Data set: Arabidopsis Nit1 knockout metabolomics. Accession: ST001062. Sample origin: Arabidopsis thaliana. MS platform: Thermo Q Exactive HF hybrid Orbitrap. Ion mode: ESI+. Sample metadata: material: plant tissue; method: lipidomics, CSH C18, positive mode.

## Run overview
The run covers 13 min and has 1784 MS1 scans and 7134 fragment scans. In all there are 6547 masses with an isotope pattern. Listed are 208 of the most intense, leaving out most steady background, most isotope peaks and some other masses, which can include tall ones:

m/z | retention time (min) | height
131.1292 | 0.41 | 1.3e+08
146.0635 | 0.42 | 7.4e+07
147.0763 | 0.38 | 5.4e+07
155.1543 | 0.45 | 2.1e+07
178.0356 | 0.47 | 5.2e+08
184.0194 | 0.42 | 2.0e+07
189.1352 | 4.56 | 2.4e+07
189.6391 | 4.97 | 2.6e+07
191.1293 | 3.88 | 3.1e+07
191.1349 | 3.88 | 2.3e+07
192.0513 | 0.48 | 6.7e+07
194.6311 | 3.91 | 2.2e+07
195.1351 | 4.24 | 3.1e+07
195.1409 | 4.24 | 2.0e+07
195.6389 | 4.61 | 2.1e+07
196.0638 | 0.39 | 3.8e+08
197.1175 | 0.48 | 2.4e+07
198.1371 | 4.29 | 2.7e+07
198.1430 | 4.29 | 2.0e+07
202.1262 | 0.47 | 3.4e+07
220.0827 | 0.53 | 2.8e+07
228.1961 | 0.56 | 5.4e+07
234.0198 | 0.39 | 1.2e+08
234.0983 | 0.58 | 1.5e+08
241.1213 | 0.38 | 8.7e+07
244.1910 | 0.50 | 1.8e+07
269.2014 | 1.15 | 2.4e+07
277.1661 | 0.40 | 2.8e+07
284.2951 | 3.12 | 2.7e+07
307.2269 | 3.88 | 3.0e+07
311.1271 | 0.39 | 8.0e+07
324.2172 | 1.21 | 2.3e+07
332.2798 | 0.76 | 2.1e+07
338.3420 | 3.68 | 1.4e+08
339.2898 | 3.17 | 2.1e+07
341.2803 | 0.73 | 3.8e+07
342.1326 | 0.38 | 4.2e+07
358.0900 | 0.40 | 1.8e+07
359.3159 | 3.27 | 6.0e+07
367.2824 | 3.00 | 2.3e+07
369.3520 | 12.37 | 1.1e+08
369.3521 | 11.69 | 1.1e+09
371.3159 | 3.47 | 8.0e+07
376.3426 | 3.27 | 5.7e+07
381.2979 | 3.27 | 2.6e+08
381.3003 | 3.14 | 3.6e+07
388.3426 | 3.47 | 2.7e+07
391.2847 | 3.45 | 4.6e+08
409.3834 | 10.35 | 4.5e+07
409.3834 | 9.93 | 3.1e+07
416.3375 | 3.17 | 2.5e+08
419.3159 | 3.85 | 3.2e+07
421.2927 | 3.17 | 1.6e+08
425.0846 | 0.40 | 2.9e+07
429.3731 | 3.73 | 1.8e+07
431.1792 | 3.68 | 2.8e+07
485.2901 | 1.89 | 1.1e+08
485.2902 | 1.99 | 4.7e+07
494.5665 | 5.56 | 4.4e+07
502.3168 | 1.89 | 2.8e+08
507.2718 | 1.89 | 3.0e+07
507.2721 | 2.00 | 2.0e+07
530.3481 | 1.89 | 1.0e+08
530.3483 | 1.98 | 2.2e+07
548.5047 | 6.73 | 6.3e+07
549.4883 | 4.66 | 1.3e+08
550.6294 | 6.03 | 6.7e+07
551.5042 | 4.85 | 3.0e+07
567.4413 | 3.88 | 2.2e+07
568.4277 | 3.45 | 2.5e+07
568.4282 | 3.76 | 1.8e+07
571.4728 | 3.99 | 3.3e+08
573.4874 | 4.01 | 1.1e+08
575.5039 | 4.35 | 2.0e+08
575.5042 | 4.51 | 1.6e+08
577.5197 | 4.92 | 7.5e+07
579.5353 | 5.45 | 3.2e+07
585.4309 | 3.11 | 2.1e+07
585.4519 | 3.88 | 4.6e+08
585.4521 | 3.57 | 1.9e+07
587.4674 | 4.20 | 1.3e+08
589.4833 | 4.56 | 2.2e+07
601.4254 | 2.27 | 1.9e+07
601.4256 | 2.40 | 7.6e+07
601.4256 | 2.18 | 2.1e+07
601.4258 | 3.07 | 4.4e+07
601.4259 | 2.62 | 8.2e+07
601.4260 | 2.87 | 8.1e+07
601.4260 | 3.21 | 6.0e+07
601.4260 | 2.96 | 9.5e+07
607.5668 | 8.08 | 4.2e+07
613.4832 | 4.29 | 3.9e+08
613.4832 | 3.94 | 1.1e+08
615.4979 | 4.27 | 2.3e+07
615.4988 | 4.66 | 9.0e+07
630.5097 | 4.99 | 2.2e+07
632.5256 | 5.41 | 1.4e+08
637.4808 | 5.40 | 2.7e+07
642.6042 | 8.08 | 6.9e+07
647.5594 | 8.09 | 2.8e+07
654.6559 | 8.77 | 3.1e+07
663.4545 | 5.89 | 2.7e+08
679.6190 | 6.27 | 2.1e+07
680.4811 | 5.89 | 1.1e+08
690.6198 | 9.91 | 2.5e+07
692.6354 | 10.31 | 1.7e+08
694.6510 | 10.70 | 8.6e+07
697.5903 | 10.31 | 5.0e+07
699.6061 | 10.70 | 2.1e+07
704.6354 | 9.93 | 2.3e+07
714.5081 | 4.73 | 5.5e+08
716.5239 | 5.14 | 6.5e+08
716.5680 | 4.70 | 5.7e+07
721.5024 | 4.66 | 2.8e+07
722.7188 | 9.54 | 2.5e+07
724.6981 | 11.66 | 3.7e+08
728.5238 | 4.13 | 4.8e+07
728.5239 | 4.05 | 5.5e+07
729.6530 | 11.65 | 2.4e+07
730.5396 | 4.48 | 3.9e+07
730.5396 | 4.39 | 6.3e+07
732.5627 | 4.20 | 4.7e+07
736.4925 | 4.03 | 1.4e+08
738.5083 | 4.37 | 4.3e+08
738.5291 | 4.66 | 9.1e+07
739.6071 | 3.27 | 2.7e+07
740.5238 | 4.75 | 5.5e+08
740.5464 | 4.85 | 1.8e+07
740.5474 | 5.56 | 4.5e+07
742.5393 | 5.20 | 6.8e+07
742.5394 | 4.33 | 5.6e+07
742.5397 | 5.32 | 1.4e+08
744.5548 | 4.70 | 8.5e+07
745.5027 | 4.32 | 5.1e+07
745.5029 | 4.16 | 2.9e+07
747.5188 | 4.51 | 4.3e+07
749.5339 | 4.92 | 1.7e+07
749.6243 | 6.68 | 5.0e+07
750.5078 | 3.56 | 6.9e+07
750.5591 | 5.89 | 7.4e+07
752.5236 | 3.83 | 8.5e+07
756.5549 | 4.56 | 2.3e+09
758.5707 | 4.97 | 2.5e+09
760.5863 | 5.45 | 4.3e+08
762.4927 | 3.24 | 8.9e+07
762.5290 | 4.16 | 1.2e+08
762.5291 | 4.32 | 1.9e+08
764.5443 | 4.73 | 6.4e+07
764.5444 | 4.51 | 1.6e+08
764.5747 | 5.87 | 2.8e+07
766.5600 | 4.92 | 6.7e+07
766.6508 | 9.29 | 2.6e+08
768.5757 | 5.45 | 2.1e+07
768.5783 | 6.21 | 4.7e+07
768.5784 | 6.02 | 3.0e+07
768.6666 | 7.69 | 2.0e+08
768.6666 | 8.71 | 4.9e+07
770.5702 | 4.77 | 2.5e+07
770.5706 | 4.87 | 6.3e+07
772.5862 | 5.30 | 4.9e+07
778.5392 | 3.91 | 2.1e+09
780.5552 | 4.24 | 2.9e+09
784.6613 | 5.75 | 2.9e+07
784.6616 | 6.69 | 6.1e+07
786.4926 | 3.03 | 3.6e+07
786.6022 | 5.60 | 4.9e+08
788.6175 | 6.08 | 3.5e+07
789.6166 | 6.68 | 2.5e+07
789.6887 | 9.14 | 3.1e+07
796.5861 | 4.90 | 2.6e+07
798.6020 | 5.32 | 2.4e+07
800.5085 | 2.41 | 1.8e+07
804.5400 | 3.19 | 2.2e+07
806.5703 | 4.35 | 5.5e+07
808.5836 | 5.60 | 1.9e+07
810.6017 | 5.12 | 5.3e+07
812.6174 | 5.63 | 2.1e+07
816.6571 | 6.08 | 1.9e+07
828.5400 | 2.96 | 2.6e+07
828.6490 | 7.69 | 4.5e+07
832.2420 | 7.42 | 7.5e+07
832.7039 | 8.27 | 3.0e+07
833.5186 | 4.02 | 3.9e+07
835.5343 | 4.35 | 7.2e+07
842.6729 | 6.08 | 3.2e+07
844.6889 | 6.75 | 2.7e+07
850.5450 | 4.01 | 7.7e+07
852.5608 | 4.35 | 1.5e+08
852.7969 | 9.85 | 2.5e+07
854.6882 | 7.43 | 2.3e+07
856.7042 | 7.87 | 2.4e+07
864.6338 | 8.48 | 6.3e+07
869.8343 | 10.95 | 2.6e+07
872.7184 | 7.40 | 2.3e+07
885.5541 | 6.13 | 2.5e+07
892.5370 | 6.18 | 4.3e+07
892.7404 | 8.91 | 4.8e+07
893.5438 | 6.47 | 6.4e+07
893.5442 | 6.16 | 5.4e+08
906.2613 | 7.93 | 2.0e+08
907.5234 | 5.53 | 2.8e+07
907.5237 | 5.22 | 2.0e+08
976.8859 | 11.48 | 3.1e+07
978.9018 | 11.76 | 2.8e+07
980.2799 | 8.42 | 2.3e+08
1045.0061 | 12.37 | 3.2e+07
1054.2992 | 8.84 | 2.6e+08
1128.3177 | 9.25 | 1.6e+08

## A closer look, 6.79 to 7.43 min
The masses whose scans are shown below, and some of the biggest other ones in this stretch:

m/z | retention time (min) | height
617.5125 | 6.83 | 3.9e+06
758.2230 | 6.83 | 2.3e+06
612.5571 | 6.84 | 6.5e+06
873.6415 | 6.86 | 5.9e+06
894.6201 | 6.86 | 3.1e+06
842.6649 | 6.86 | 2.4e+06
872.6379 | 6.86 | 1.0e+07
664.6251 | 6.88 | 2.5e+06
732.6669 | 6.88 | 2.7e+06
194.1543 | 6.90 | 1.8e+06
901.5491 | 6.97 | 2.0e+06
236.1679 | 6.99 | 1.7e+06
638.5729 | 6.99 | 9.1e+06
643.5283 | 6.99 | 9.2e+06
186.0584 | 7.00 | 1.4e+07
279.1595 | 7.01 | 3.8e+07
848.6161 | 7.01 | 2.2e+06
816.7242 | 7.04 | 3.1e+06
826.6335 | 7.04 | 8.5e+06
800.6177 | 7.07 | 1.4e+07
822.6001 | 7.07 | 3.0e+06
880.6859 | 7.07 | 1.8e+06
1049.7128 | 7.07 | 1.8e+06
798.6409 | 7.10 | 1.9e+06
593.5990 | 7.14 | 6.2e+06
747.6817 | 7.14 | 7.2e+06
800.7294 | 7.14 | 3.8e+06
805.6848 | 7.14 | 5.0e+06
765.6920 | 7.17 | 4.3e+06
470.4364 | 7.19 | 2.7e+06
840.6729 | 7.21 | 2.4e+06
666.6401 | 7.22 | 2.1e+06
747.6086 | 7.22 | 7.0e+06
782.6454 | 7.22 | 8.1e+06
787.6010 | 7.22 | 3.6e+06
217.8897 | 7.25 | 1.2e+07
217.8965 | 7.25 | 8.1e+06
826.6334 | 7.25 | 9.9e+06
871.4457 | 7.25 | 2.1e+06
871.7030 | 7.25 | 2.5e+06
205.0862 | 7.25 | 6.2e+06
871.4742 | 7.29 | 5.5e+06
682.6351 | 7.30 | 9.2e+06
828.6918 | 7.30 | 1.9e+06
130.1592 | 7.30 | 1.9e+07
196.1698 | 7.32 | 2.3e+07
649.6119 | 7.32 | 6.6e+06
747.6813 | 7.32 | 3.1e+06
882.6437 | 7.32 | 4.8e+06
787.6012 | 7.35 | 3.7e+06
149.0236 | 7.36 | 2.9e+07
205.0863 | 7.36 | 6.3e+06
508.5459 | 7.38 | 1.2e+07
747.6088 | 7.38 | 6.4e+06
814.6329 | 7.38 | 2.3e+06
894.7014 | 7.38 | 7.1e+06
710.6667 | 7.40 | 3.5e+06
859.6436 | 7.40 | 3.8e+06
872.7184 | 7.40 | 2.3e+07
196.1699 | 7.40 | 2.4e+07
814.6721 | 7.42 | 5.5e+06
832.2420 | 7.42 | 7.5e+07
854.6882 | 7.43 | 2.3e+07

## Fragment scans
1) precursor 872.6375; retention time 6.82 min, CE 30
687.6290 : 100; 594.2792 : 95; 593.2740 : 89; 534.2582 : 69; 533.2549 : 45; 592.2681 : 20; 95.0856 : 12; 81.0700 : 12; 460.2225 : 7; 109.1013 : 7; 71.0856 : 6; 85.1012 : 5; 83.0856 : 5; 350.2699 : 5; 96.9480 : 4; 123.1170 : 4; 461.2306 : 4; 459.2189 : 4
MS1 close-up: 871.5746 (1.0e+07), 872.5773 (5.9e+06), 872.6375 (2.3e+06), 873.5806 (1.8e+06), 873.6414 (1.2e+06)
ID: Ion formula probably C48H91NO10P+. The spectrum may be mixed.

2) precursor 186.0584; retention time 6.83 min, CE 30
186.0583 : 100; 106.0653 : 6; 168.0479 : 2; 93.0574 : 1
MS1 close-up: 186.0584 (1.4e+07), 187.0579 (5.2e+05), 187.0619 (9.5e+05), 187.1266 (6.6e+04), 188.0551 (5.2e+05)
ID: Ion formula probably C8H12NO2S+. This spectrum alone may not be enough to confirm it.
Peaks:
- 93.0574: C6H7N+•
- 106.0653: C7H8N+ (loss of CH4O2S)
- 168.0479: C8H10NOS+ (loss of H2O)
- 186.0583: C8H12NO2S+ (precursor)

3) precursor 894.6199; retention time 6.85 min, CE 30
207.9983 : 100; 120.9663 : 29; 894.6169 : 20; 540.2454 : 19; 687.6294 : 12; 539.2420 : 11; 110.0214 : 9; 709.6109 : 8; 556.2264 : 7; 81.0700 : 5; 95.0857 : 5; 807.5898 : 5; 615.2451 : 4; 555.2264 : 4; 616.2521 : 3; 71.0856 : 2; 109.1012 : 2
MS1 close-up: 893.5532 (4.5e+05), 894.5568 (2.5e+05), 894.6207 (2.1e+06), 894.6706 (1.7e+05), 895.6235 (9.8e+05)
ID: Ion C48H90NNaO10P+, likely [M+Na]+ of C48H90NO10P; structure open.
Peaks:
- 81.0700: C6H9+
- 95.0857: C7H11+
- 110.0214: C3H5NNaO2+
- 207.9983: C3H8NNaO6P+
- 540.2454: C25H42NaO9P+•
- 687.6294: C45H83O4+
- 894.6169: C48H90NNaO10P+ (precursor)

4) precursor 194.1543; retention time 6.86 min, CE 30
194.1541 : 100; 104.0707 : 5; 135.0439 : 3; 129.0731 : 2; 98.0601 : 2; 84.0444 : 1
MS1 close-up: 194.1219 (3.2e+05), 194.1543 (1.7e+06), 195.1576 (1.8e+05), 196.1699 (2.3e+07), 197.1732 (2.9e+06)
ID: Ion formula probably C12H20NO+. This spectrum alone may not be enough to confirm it.

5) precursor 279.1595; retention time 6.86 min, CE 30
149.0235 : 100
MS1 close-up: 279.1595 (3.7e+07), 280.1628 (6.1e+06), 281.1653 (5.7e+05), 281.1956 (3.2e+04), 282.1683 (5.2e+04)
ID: Tentatively Dibutyl phthalate, CCCCOC(=O)c1ccccc1C(=O)OCCCC or a related isomer (C16H22O4, [M+H]+).
Possible structures for C16H22O4 [M+H]+ (probability):
- 47% Dibutyl phthalate, CCCCOC(=O)c1ccccc1C(=O)OCCCC
- 5% Diisobutyl phthalate, CC(C)COC(=O)c1ccccc1C(=O)OCC(C)C
- 4% Octyl hydrogen phthalate, CCCCCCCCOC(=O)c1ccccc1C(=O)O
- 44% not listed
Peaks:
- 149.0235: C8H5O3+

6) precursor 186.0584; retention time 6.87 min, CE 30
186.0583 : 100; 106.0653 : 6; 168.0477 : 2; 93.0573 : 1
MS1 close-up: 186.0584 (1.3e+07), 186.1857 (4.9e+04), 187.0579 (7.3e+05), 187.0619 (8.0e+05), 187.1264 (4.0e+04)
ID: Ion formula probably C8H12NO2S+. This spectrum alone may not be enough to confirm it.
Peaks:
- 93.0573: C6H7N+•
- 106.0653: C7H8N+ (loss of CH4O2S)
- 168.0477: C8H10NOS+ (loss of H2O)
- 186.0583: C8H12NO2S+ (precursor)

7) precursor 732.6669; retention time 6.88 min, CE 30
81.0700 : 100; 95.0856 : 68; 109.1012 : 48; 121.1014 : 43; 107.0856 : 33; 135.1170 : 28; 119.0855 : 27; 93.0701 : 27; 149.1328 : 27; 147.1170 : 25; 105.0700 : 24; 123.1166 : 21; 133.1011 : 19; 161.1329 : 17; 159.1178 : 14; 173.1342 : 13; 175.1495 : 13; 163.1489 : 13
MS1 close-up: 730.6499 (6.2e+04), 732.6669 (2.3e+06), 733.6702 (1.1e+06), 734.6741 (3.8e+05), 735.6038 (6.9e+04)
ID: Ion C50H86NO2+, likely [M+NH4]+ of C50H82O2; structure open.
Peaks:
- 81.0700: C6H9+
- 93.0701: C7H9+
- 95.0856: C7H11+
- 105.0700: C8H9+
- 107.0856: C8H11+
- 109.1012: C8H13+
- 119.0855: C9H11+
- 121.1014: C9H13+
- 123.1166: C9H15+
- 133.1011: C10H13+
- 135.1170: C10H15+
- 147.1170: C11H15+
- 149.1328: C11H17+
- 159.1178: C12H15+
- 161.1329: C12H17+
- 163.1489: C12H19+

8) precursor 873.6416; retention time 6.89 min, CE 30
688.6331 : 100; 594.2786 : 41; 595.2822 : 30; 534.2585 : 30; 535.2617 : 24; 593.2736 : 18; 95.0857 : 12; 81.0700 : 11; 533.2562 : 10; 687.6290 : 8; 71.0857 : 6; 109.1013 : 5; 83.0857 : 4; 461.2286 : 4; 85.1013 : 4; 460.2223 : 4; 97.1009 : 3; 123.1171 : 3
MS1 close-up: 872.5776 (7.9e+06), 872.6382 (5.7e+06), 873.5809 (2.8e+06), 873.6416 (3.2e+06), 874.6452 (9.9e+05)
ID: Ion formula probably C48H91NO10P+. What was isolated is the M+1 isotope of that ion.

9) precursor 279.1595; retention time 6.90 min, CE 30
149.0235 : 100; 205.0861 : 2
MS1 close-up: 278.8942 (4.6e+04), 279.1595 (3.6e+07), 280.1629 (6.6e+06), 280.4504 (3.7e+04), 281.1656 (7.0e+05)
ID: Tentatively Dibutyl phthalate, CCCCOC(=O)c1ccccc1C(=O)OCCCC or a related isomer (C16H22O4, [M+H]+). Likely class: Benzene and substituted derivatives.
Possible structures for C16H22O4 [M+H]+ (probability):
- 47% Dibutyl phthalate, CCCCOC(=O)c1ccccc1C(=O)OCCCC
- 7% Diisobutyl phthalate, CC(C)COC(=O)c1ccccc1C(=O)OCC(C)C
- 5% Octyl hydrogen phthalate, CCCCCCCCOC(=O)c1ccccc1C(=O)O
- 41% not listed
Peaks:
- 149.0235: C8H5O3+

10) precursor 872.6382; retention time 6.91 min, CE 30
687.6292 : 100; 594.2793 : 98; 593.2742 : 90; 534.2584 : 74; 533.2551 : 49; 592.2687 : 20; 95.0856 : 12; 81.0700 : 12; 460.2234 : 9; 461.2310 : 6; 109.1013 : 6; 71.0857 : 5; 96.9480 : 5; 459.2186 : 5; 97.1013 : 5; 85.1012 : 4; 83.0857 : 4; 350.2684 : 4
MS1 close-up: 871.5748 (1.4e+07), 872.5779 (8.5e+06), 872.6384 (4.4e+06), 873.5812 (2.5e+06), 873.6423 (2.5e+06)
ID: Appears at about the same time as scan 3, and the two masses fit one molecule, C48H90NO10P, as [M+Na]+ there and [M+H]+ here. The ion is then C48H91NO10P+.

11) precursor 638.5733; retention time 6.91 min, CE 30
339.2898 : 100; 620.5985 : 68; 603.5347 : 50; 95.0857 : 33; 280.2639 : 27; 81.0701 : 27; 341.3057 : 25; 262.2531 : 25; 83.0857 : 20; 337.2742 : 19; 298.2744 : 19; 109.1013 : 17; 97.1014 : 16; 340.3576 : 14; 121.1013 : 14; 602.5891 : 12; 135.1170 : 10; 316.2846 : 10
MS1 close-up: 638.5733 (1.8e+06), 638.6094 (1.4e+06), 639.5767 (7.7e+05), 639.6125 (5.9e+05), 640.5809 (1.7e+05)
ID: Ion formula probably C39H76NO5+.
Peaks:
- 81.0701: C6H9+
- 83.0857: C6H11+
- 95.0857: C7H11+
- 97.1014: C7H13+
- 109.1013: C8H13+
- 121.1013: C9H13+
- 135.1170: C10H15+
- 262.2531: C18H32N+
- 280.2639: C18H34NO+
- 298.2744: C18H36NO2+
- 316.2846: C18H38NO3+
- 337.2742: C21H37O3+
- 339.2898: C21H39O3+
- 340.3576: C22H46NO+
- 341.3057: C21H41O3+
- 603.5347: C39H71O4+ (loss of H2O + NH3)

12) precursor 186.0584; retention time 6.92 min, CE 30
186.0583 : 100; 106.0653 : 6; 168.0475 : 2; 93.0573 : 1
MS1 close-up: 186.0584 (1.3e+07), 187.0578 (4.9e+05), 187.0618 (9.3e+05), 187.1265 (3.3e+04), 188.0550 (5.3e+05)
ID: Ion formula probably C8H12NO2S+. This spectrum alone may not be enough to confirm it.
Peaks:
- 93.0573: C6H7N+•
- 106.0653: C7H8N+ (loss of CH4O2S)
- 168.0475: C8H10NOS+ (loss of H2O)
- 186.0583: C8H12NO2S+ (precursor)

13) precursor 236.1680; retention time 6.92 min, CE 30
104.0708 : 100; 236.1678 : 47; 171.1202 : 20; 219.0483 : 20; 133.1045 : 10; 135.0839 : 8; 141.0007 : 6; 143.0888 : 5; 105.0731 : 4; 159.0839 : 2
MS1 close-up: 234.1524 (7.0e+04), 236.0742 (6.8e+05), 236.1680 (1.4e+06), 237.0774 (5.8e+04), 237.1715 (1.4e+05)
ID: Ranked ion formulas (unconfirmed): C11H26NO2S+ 0.86. Top candidate: [M+H]+ of C11H25NO2S. Under C11H26NO2S+: assigned ions: 171.1202 C10H19S+, 143.0888 C8H15S+, 135.0839 C6H15OS+, 133.1045 C7H17S+, 104.0708 C4H10NO2+. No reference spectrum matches.

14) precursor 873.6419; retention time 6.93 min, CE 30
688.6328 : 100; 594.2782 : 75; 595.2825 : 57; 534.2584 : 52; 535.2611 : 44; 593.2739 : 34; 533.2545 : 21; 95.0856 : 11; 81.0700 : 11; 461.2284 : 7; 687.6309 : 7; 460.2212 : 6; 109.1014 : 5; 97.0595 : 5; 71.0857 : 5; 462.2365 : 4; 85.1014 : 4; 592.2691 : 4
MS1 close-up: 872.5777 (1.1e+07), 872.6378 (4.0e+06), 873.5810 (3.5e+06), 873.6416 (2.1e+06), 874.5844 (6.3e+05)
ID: Ion formula probably C48H91NO10P+. What was isolated is the M+1 isotope of that ion. The spectrum may be mixed.

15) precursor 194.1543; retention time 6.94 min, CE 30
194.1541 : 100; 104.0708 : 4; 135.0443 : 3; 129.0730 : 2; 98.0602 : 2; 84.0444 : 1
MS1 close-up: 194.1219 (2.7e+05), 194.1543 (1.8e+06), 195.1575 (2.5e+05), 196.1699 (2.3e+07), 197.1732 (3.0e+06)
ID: Ion formula probably C12H20NO+. This spectrum alone may not be enough to confirm it.

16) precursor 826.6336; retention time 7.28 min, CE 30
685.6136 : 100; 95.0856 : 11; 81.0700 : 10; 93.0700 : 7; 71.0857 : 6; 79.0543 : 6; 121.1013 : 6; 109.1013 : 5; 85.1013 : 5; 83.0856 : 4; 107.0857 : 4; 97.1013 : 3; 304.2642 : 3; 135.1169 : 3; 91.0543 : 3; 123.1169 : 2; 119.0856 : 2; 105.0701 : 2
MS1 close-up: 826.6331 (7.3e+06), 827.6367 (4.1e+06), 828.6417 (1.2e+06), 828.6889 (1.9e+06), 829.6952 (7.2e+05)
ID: [M+H]+ of PE 42:3, C47H88NO8P (rule-based lipid annotation).
Peaks:
- 71.0857: C5H11+
- 79.0543: C6H7+
- 81.0700: C6H9+
- 85.1013: C6H13+
- 93.0700: C7H9+
- 95.0856: C7H11+
- 109.1013: C8H13+
- 121.1013: C9H13+
- 685.6136: C45H81O4+

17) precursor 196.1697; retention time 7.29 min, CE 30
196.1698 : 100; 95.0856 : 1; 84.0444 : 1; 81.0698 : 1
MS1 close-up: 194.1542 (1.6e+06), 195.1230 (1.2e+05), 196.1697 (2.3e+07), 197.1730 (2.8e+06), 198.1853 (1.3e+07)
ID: Composition C12H22NO+; not identified further.
Peaks:
- 81.0698: C6H9+
- 84.0444: C4H6NO+
- 95.0856: C7H11+
- 196.1698: C12H22NO+ (precursor)

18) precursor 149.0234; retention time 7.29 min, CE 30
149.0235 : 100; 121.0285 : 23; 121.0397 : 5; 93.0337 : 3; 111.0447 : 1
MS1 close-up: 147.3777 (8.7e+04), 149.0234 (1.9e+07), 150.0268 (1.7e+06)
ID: Composition C8H5O3+; not identified further.
Peaks:
- 93.0337: C6H5O+ (loss of C2O2)
- 121.0285: C7H5O2+ (loss of CO)
- 149.0235: C8H5O3+ (precursor)

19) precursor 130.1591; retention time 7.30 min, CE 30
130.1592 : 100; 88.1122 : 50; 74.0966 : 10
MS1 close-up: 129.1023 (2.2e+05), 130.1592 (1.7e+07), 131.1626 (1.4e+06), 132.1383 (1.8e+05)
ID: Composition C8H20N+; not identified further.
Peaks:
- 74.0966: C4H12N+ (loss of C4H8)
- 88.1122: C5H14N+ (loss of C3H6)
- 130.1592: C8H20N+ (precursor)

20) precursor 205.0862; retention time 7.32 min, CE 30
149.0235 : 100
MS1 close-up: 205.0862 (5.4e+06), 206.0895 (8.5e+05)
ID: Composition C12H13O3+; not identified further.
Peaks:
- 149.0235: C8H5O3+ (loss of C4H8)

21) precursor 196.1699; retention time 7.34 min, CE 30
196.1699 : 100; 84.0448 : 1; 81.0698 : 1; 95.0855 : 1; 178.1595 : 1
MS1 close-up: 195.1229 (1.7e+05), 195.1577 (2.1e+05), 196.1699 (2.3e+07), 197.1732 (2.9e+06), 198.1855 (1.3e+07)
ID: Composition C12H22NO+; not identified further.
Peaks:
- 81.0698: C6H9+
- 84.0448: C4H6NO+
- 95.0855: C7H11+
- 178.1595: C12H20N+ (loss of H2O)
- 196.1699: C12H22NO+ (precursor)

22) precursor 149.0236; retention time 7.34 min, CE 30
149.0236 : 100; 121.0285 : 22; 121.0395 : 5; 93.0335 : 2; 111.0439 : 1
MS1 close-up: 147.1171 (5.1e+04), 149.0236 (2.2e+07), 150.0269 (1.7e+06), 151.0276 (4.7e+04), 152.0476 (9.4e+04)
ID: Composition C8H5O3+; not identified further.
Peaks:
- 93.0335: C6H5O+ (loss of C2O2)
- 121.0285: C7H5O2+ (loss of CO)
- 149.0236: C8H5O3+ (precursor)

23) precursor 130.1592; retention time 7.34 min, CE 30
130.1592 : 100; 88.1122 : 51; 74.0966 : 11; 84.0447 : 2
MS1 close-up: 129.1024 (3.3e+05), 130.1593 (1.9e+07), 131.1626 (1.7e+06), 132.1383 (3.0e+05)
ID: Composition C8H20N+; not identified further.
Peaks:
- 74.0966: C4H12N+ (loss of C4H8)
- 88.1122: C5H14N+ (loss of C3H6)
- 130.1592: C8H20N+ (precursor)

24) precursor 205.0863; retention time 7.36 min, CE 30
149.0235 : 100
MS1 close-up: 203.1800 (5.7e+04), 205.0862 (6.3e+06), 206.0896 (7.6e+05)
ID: Composition C12H13O3+; not identified further.
Peaks:
- 149.0235: C8H5O3+ (loss of C4H8)

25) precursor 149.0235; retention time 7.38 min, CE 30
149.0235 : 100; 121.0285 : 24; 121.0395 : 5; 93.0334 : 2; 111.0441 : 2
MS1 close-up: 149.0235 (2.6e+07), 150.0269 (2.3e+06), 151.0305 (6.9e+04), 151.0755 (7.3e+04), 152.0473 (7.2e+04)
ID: Composition C8H5O3+; not identified further.
Peaks:
- 93.0334: C6H5O+ (loss of C2O2)
- 121.0285: C7H5O2+ (loss of CO)
- 149.0235: C8H5O3+ (precursor)

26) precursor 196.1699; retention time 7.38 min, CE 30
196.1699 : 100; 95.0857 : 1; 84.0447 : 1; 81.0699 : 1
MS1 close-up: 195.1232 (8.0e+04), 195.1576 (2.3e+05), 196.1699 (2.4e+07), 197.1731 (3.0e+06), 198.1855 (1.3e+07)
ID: Composition C12H22NO+; not identified further.
Peaks:
- 81.0699: C6H9+
- 84.0447: C4H6NO+
- 95.0857: C7H11+
- 196.1699: C12H22NO+ (precursor)

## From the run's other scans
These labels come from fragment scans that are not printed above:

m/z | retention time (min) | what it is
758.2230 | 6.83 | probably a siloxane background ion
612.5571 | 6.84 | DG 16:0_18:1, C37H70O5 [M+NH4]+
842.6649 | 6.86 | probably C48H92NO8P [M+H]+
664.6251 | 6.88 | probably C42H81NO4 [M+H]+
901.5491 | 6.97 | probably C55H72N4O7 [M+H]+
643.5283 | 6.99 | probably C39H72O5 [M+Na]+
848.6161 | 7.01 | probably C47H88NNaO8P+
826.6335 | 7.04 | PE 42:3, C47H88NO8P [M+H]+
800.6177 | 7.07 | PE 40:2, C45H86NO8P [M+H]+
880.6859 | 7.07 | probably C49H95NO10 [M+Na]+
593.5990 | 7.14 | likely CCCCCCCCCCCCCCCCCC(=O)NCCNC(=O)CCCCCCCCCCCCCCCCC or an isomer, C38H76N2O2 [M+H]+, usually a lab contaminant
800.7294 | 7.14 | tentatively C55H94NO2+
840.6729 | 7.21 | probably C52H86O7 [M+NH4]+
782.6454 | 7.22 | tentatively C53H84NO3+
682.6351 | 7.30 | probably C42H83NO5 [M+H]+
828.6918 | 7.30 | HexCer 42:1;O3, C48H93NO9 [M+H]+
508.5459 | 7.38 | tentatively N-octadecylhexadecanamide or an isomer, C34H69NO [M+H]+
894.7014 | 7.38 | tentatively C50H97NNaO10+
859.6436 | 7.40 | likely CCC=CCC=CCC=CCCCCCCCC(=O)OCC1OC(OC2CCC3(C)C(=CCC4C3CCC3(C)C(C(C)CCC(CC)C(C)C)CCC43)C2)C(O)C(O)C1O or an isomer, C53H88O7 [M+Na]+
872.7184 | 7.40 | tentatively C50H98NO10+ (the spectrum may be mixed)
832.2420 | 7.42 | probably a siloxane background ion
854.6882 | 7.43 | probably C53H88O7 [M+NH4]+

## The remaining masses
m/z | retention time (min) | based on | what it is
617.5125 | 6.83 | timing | probably [M+Na]+ of the molecule that gives 612.5571 (DG 16:0_18:1)
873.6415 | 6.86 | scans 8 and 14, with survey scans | probably an isotope peak of 872.6379
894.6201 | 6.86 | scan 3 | probably C48H90NO10P [M+Na]+
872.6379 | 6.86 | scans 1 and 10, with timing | probably [M+H]+ of the molecule that gives 894.6201 (C48H90NO10P)
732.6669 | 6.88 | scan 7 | probably C50H82O2 [M+NH4]+
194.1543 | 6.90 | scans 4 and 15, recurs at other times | tentatively C12H20NO+ (perhaps background, or a peak's tail)
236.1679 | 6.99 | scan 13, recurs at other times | unlabelled (perhaps background, or a peak's tail)
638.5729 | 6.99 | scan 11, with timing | probably [M+NH4]+ of the molecule that gives 643.5283 (C39H72O5)
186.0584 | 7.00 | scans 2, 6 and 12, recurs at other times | tentatively C8H12NO2S+ (perhaps background, or a peak's tail)
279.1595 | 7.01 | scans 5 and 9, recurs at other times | tentatively Dibutyl phthalate or an isomer, C16H22O4 [M+H]+, usually a lab contaminant (perhaps background, or a peak's tail)
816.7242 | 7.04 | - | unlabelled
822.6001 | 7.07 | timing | probably [M+Na]+ of the molecule that gives 800.6177 (PE 40:2)
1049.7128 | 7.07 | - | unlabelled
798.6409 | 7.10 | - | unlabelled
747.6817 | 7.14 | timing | probably [M+H-2H2O]+ of the molecule that gives 800.7294 (tentatively C55H90O2)
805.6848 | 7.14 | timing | probably [M+Na]+ of the molecule that gives 800.7294 (tentatively C55H90O2)
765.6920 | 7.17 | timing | probably [M+H-H2O]+ of the molecule that gives 800.7294 (tentatively C55H90O2)
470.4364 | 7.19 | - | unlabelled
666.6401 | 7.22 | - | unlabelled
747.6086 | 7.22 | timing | probably [M+H-H2O]+ of the molecule that gives 782.6454 (tentatively C53H80O3)
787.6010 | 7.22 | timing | probably [M+Na]+ of the molecule that gives 782.6454 (tentatively C53H80O3)
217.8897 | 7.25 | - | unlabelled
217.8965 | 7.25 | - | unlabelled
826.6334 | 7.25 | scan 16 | PE 42:3, C47H88NO8P [M+H]+
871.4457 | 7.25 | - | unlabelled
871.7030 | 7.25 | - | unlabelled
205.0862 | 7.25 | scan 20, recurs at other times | C12H13O3+ (perhaps background, or a peak's tail)
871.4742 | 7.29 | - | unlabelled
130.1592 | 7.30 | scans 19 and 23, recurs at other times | C8H20N+ (perhaps background, or a peak's tail)
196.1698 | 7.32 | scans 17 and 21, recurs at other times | C12H22NO+ (perhaps background, or a peak's tail)
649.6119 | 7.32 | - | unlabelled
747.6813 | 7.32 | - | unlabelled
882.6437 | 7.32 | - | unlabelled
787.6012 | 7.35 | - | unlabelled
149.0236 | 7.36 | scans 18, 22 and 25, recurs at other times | C8H5O3+ (perhaps background, or a peak's tail)
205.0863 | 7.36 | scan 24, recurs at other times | C12H13O3+ (perhaps background, or a peak's tail)
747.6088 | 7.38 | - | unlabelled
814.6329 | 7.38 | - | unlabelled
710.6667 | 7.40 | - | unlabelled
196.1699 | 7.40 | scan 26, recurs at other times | C12H22NO+ (perhaps background, or a peak's tail)
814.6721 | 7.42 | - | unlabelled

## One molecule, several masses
- At 6.84 min, 2 masses probably come from one molecule, DG 16:0_18:1 (C37H70O5): 612.5571 [M+NH4]+ and 617.5125 [M+Na]+.
- At 6.86 min, 2 masses probably come from one molecule, C48H90NO10P: 894.6201 [M+Na]+ and 872.6379 [M+H]+.
- At 6.99 min, 2 masses probably come from one molecule, C39H72O5: 643.5283 [M+Na]+ and 638.5729 [M+NH4]+.
- At 7.07 min, 2 masses probably come from one molecule, PE 40:2 (C45H86NO8P): 800.6177 [M+H]+ and 822.6001 [M+Na]+.
- At 7.14 min, 4 masses probably come from one molecule, C55H90O2: 800.7294 [M+NH4]+, 805.6848 [M+Na]+, 765.6920 [M+H-H2O]+ and 747.6817 [M+H-2H2O]+.
- At 7.22 min, 3 masses probably come from one molecule, C53H80O3: 782.6454 [M+NH4]+, 787.6010 [M+Na]+ and 747.6086 [M+H-H2O]+.